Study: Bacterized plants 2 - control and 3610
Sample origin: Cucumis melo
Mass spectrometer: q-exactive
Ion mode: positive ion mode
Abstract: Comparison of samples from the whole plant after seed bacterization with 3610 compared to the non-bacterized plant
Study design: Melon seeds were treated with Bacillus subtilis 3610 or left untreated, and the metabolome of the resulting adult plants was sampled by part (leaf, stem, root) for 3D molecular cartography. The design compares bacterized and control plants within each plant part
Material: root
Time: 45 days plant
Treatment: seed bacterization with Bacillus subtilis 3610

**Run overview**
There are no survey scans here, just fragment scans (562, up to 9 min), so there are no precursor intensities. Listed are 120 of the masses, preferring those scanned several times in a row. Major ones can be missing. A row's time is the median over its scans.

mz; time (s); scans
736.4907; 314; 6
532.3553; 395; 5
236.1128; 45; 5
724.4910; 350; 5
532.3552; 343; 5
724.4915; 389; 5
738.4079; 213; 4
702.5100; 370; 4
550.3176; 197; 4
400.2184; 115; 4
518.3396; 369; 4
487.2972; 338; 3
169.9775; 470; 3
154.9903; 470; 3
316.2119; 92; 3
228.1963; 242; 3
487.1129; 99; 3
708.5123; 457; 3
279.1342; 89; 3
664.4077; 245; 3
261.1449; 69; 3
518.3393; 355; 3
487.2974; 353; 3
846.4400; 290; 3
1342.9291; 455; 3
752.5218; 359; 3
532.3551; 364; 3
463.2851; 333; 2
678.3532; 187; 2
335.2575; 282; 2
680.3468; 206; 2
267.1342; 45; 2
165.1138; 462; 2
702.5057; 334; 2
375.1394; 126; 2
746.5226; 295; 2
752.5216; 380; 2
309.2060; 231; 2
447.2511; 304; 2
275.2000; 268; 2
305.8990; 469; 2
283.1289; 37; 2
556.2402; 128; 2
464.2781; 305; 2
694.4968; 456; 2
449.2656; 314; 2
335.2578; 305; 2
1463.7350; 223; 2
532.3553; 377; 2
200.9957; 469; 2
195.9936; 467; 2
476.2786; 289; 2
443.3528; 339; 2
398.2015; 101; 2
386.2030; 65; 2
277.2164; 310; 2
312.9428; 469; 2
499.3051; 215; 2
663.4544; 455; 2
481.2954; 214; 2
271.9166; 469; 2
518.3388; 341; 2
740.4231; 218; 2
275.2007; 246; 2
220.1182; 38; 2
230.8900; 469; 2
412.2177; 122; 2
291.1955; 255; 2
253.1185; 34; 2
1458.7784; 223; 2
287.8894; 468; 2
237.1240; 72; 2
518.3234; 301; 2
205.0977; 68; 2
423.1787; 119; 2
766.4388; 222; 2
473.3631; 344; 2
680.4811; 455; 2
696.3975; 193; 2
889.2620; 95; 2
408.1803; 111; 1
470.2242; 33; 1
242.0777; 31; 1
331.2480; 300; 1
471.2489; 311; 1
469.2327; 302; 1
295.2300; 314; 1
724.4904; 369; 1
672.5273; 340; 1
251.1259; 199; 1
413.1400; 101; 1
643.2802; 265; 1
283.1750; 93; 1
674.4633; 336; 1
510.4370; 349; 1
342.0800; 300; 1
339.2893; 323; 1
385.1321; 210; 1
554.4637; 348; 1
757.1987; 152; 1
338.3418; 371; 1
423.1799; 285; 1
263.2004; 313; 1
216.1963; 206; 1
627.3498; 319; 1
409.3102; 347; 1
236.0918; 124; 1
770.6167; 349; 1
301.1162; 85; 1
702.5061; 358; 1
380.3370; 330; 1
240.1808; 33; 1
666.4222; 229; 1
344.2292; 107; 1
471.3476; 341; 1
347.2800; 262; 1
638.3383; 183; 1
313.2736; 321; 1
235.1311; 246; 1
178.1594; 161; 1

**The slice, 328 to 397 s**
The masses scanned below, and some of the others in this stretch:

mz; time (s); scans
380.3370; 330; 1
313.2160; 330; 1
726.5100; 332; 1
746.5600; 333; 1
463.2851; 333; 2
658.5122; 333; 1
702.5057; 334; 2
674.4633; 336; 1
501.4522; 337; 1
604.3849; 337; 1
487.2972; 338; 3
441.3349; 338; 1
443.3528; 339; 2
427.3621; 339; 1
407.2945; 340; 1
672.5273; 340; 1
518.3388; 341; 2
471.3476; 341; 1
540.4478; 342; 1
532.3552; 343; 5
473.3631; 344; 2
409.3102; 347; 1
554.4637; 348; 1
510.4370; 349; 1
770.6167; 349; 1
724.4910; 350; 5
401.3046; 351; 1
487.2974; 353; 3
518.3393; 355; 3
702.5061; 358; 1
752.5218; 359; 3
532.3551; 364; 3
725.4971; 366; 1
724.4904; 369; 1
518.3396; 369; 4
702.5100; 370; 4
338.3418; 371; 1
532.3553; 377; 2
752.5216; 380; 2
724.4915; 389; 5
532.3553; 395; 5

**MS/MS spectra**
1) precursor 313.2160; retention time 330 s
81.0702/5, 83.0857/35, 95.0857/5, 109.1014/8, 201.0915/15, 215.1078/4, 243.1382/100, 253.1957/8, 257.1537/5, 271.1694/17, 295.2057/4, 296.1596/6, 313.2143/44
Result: The ion is C21H29O2+. Estimated probability 0.98.
Assigned peaks: 81.0702 = C6H9+ | 83.0857 = C6H11+ | 95.0857 = C7H11+ | 109.1014 = C8H13+ | 201.0915 = C13H13O2+ | 215.1078 = C14H15O2+ | 243.1382 = C16H19O2+ | 253.1957 = C19H25+ | 257.1537 = C17H21O2+ | 271.1694 = C18H23O2+ | 295.2057 = C21H27O+ | 313.2143 = C21H29O2+ precursor

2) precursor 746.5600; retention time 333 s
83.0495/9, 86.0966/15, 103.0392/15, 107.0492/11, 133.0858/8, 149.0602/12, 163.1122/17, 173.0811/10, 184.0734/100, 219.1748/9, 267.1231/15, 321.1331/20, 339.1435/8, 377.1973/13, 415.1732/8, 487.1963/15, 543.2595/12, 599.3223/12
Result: Low-mass fragments fit 163.1122 C11H15O+, 107.0492 C7H7O+, 103.0392 C4H7O3+, 86.0966 C5H12N+, 83.0495 C5H7O+.

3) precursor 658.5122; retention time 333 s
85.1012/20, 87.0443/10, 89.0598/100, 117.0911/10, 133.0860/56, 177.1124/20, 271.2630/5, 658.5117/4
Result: [M+NH4]+ of C33H68O11; a weak lead is C13-Alcohol-10-ethoxylate, CCCCCCCCCCCCCOCCOCCOCCOCCOCCOCCOCCOCCOCCOCCO or something close to it. Estimated probability 0.52. Likely class: Organooxygen compounds.
Candidates for C33H68O11 [M+NH4]+, with the chance of each: C13-Alcohol-10-ethoxylate, CCCCCCCCCCCCCOCCOCCOCCOCCOCCOCCOCCOCCOCCOCCO: 41% | CC(C)CCCCCCCCCCOCCOCCOCCOCCOCCOCCOCCOCCOCCOCCO: 5% | none of these: 54%
Assigned peaks: 85.1012 = C6H13+ | 87.0443 = C4H7O2+ | 89.0598 = C4H9O2+ | 117.0911 = C6H13O2+ | 133.0860 = C6H13O3+ | 177.1124 = C8H17O4+ | 271.2630 = C17H35O2+ | 658.5117 = C33H72NO11+ precursor

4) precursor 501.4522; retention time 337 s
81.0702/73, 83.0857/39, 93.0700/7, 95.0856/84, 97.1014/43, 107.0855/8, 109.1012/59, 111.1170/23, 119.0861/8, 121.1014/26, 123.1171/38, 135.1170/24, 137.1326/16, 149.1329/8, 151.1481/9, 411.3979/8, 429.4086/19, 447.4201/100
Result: Ion C30H61O5+, likely [M+H]+ of C30H60O5; structure open. Estimated probability 0.98.
Candidates for C30H60O5 [M+H]+, with the chance of each: 15,28,30-trihydroxytriacontanoic acid, O=C(O)CCCCCCCCCCCCCC(O)CCCCCCCCCCCCC(O)CCO: 6% | 2-[2,2,3,3-tetrakis(2-hydroxyethyl)cycloicosyl]ethanol, OCCC1CCCCCCCCCCCCCCCCCC(CCO)(CCO)C1(CCO)CCO: 4% | none of these: 90%
Assigned peaks: 81.0702 = C6H9+ | 83.0857 = C6H11+ | 93.0700 = C7H9+ | 95.0856 = C7H11+ | 97.1014 = C7H13+ | 107.0855 = C8H11+ | 109.1012 = C8H13+ | 111.1170 = C8H15+ | 119.0861 = C9H11+ | 121.1014 = C9H13+ | 123.1171 = C9H15+ | 135.1170 = C10H15+ | 137.1326 = C10H17+ | 149.1329 = C11H17+ | 151.1481 = C11H19+ | 411.3979 = C30H51+ | 429.4086 = C30H53O+ | 447.4201 = C30H55O2+

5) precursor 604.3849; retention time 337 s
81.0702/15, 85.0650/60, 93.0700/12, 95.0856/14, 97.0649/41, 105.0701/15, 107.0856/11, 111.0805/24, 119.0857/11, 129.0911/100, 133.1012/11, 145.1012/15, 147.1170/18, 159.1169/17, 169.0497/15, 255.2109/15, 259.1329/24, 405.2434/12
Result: Tentatively Tetronomycin, C=C1OC(=O)C(C(=O)C(C)C2C(C)CCCC2C=C(CO)C2OC(C=CCC3CCC(C(C)OC)O3)CCC2C)=C1O (C34H50O8, [M+NH4]+). Estimated probability 0.65.
Candidates for C34H50O8 [M+NH4]+, with the chance of each: Tetronomycin, C=C1OC(=O)C(C(=O)C(C)C2C(C)CCCC2C=C(CO)C2OC(C=CCC3CCC(C(C)OC)O3)CCC2C)=C1O: 65% | none of these: 35%
Assigned peaks: 81.0702 = C6H9+ | 85.0650 = C5H9O+ | 93.0700 = C7H9+ | 95.0856 = C7H11+ | 97.0649 = C6H9O+ | 105.0701 = C8H9+ | 107.0856 = C8H11+ | 111.0805 = C7H11O+ | 119.0857 = C9H11+ | 129.0911 = C7H13O2+ | 133.1012 = C10H13+ | 145.1012 = C11H13+ | 147.1170 = C11H15+ | 159.1169 = C12H15+ | 169.0497 = C8H9O4+ | 255.2109 = C19H27+ | 259.1329 = C16H19O3+

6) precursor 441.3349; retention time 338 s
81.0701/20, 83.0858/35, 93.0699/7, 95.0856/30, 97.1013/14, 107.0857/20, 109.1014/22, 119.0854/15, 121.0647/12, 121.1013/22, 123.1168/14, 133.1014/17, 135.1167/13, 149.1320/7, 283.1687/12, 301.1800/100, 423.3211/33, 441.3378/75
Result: The ion is C29H45O3+. Estimated probability 1.00. Likely class: Steroids and steroid derivatives.
Assigned peaks: 81.0701 = C6H9+ | 83.0858 = C6H11+ | 93.0699 = C7H9+ | 95.0856 = C7H11+ | 97.1013 = C7H13+ | 107.0857 = C8H11+ | 109.1014 = C8H13+ | 119.0854 = C9H11+ | 121.0647 = C8H9O+ | 121.1013 = C9H13+ | 123.1168 = C9H15+ | 133.1014 = C10H13+ | 135.1167 = C10H15+ | 149.1320 = C11H17+ | 283.1687 = C19H23O2+ | 301.1800 = C19H25O3+ | 441.3378 = C29H45O3+ precursor

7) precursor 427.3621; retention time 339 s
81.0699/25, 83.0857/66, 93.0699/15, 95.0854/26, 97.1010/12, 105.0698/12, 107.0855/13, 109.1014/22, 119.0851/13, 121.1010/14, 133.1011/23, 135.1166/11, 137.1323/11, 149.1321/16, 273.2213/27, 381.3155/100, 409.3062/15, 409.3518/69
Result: Precursor loses H2O to 409.3518. Low-mass fragments fit 149.1321 C11H17+, 137.1323 C10H17+, 135.1166 C10H15+, 133.1011 C10H13+, 121.1010 C9H13+, 119.0851 C9H11+, 109.1014 C8H13+, 107.0855 C8H11+, 105.0698 C8H9+, 97.1010 C7H13+, 95.0854 C7H11+, 93.0699 C7H9+, 83.0857 C6H11+, 81.0699 C6H9+.

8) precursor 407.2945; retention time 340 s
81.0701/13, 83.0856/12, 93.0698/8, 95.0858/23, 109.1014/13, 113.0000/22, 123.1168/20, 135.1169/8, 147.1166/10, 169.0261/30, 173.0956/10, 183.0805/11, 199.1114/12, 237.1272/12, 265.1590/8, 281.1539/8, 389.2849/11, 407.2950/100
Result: Precursor loses H2O to 389.2849. Low-mass fragments fit 147.1166 C11H15+, 135.1169 C10H15+, 123.1168 C9H15+, 109.1014 C8H13+, 95.0858 C7H11+, 93.0698 C7H9+, 83.0856 C6H11+, 81.0701 C6H9+.

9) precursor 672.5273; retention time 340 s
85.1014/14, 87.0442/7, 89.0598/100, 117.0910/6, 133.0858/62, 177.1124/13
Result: [M+NH4]+ of C34H70O11; a weak lead is CCCCCCCCCCCCCCOCCOCCOCCOCCOCCOCCOCCOCCOCCOCCO or something close to it. Estimated probability 0.57. Likely class: Organooxygen compounds.
Assigned peaks: 85.1014 = C6H13+ | 87.0442 = C4H7O2+ | 89.0598 = C4H9O2+ | 117.0910 = C6H13O2+ | 133.0858 = C6H13O3+ | 177.1124 = C8H17O4+

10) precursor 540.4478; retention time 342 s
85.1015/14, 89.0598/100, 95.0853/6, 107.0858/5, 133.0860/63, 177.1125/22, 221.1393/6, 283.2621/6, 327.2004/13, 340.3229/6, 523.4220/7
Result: [M+NH4]+ of C28H58O8; a weak lead is CCCCCCCCCCCCCCOCCOCCOCCOCCOCCOCCOCCO or something close to it. Estimated probability 0.53.
Assigned peaks: 85.1015 = C6H13+ | 95.0853 = C7H11+ | 107.0858 = C8H11+ | 283.2621 = C18H35O2+ | 327.2004 = C14H31O8+ | 523.4220 = C28H59O8+

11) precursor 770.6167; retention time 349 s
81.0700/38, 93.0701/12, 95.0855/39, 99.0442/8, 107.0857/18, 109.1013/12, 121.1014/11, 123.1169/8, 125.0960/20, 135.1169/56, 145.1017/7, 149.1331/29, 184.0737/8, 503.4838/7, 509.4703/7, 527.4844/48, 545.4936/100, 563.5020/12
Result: Low-mass fragments fit 149.1331 C11H17+, 145.1017 C11H13+, 135.1169 C10H15+, 123.1169 C9H15+, 121.1014 C9H13+, 109.1013 C8H13+, 107.0857 C8H11+, 99.0442 C5H7O2+, 95.0855 C7H11+, 93.0701 C7H9+, 81.0700 C6H9+.

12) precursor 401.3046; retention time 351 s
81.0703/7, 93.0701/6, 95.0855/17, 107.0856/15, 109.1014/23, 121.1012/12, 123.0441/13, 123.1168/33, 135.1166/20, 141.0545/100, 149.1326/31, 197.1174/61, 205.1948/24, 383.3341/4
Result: Ion C26H41O3+, likely [M+H]+ of C26H40O3; structure open. Estimated probability 0.85.
Assigned peaks: 81.0703 = C6H9+ | 93.0701 = C7H9+ | 95.0855 = C7H11+ | 107.0856 = C8H11+ | 109.1014 = C8H13+ | 121.1012 = C9H13+ | 123.0441 = C7H7O2+ | 123.1168 = C9H15+ | 135.1166 = C10H15+ | 141.0545 = C7H9O3+ | 149.1326 = C11H17+ | 197.1174 = C11H17O3+ | 205.1948 = C15H25+

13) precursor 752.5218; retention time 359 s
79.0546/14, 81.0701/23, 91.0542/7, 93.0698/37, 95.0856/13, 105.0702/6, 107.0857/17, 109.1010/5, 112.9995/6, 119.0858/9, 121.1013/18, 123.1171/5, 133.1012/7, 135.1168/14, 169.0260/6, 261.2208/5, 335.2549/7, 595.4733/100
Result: [M+NH4]+ of C42H71O8P; a weak lead is CCC=CCC=CCC=CCC=CCCCCC(=O)OC(COC(=O)CCCCCCCC=CCC=CCCCCCC)COP(=O)(O)OCC or something close to it. Estimated probability 0.52.
Assigned peaks: 79.0546 = C6H7+ | 81.0701 = C6H9+ | 91.0542 = C7H7+ | 93.0698 = C7H9+ | 95.0856 = C7H11+ | 105.0702 = C8H9+ | 107.0857 = C8H11+ | 109.1010 = C8H13+ | 112.9995 = CH6O4P+ | 119.0858 = C9H11+ | 121.1013 = C9H13+ | 123.1171 = C9H15+ | 133.1012 = C10H13+ | 135.1168 = C10H15+ | 169.0260 = C4H10O5P+ | 261.2208 = C18H29O+

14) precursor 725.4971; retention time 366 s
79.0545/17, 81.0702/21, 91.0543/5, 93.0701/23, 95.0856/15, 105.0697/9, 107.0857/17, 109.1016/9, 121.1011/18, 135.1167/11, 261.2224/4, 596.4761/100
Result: Best ion formula, uncertain: C40H71NO8P+. What was isolated is the M+1 isotope of that ion. Estimated probability 0.71.

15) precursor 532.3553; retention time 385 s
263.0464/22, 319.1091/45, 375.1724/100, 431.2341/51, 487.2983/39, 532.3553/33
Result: Precursor loses C2H7N to 487.2983. Candidate ion formulas, none certain: C31H51NO4P+, score 0.86. Top candidate: [M+H]+ of C31H50NO4P. Under C31H51NO4P+: fragments: 487.2983 C29H44O4P+, 431.2341 C25H36O4P+, 375.1724 C21H28O4P+, 319.1091 C17H20O4P+, 263.0464 C13H12O4P+.

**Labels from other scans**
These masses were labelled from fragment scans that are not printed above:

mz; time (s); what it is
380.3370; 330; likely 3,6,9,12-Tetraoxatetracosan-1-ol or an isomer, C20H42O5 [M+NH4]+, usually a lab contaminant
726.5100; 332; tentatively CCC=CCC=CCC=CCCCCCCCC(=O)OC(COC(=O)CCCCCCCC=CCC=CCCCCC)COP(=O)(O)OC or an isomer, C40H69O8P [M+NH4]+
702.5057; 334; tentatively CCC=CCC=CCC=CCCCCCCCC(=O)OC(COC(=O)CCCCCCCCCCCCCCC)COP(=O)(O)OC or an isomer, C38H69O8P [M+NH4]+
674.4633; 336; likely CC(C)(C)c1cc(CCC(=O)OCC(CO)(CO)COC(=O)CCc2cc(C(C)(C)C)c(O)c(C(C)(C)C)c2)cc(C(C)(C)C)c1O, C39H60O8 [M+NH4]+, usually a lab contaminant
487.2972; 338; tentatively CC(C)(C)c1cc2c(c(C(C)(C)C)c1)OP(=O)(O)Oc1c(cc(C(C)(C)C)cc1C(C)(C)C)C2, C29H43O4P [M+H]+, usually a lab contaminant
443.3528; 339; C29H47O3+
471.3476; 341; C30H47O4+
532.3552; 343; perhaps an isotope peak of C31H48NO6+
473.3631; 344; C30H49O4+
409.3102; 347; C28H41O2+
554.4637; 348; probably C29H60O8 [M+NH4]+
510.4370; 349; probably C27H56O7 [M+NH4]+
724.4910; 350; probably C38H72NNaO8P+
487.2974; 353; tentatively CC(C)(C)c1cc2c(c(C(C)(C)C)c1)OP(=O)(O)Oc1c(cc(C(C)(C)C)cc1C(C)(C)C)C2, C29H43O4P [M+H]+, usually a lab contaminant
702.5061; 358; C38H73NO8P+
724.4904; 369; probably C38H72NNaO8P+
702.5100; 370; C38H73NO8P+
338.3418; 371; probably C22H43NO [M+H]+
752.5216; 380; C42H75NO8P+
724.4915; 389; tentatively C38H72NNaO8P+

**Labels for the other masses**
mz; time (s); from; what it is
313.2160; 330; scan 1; C21H29O2+
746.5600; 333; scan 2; not assigned
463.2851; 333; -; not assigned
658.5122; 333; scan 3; tentatively C13-Alcohol-10-ethoxylate or an isomer, C33H68O11 [M+NH4]+, usually a lab contaminant
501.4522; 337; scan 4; probably C30H60O5 [M+H]+
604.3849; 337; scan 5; tentatively Tetronomycin, C34H50O8 [M+NH4]+
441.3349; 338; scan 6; C29H45O3+
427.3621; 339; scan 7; not assigned
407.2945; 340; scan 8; not assigned
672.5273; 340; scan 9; tentatively CCCCCCCCCCCCCCOCCOCCOCCOCCOCCOCCOCCOCCOCCOCCO or an isomer, C34H70O11 [M+NH4]+, usually a lab contaminant
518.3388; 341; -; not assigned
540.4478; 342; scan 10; tentatively CCCCCCCCCCCCCCOCCOCCOCCOCCOCCOCCOCCO or an isomer, C28H58O8 [M+NH4]+, usually a lab contaminant
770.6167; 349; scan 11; not assigned
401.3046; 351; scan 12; probably C26H40O3 [M+H]+
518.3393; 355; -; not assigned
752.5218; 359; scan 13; tentatively CCC=CCC=CCC=CCC=CCCCCC(=O)OC(COC(=O)CCCCCCCC=CCC=CCCCCCC)COP(=O)(O)OCC or an isomer, C42H71O8P [M+NH4]+
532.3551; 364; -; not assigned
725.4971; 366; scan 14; perhaps an isotope peak of C40H71NO8P+
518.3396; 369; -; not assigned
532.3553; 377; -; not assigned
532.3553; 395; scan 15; not assigned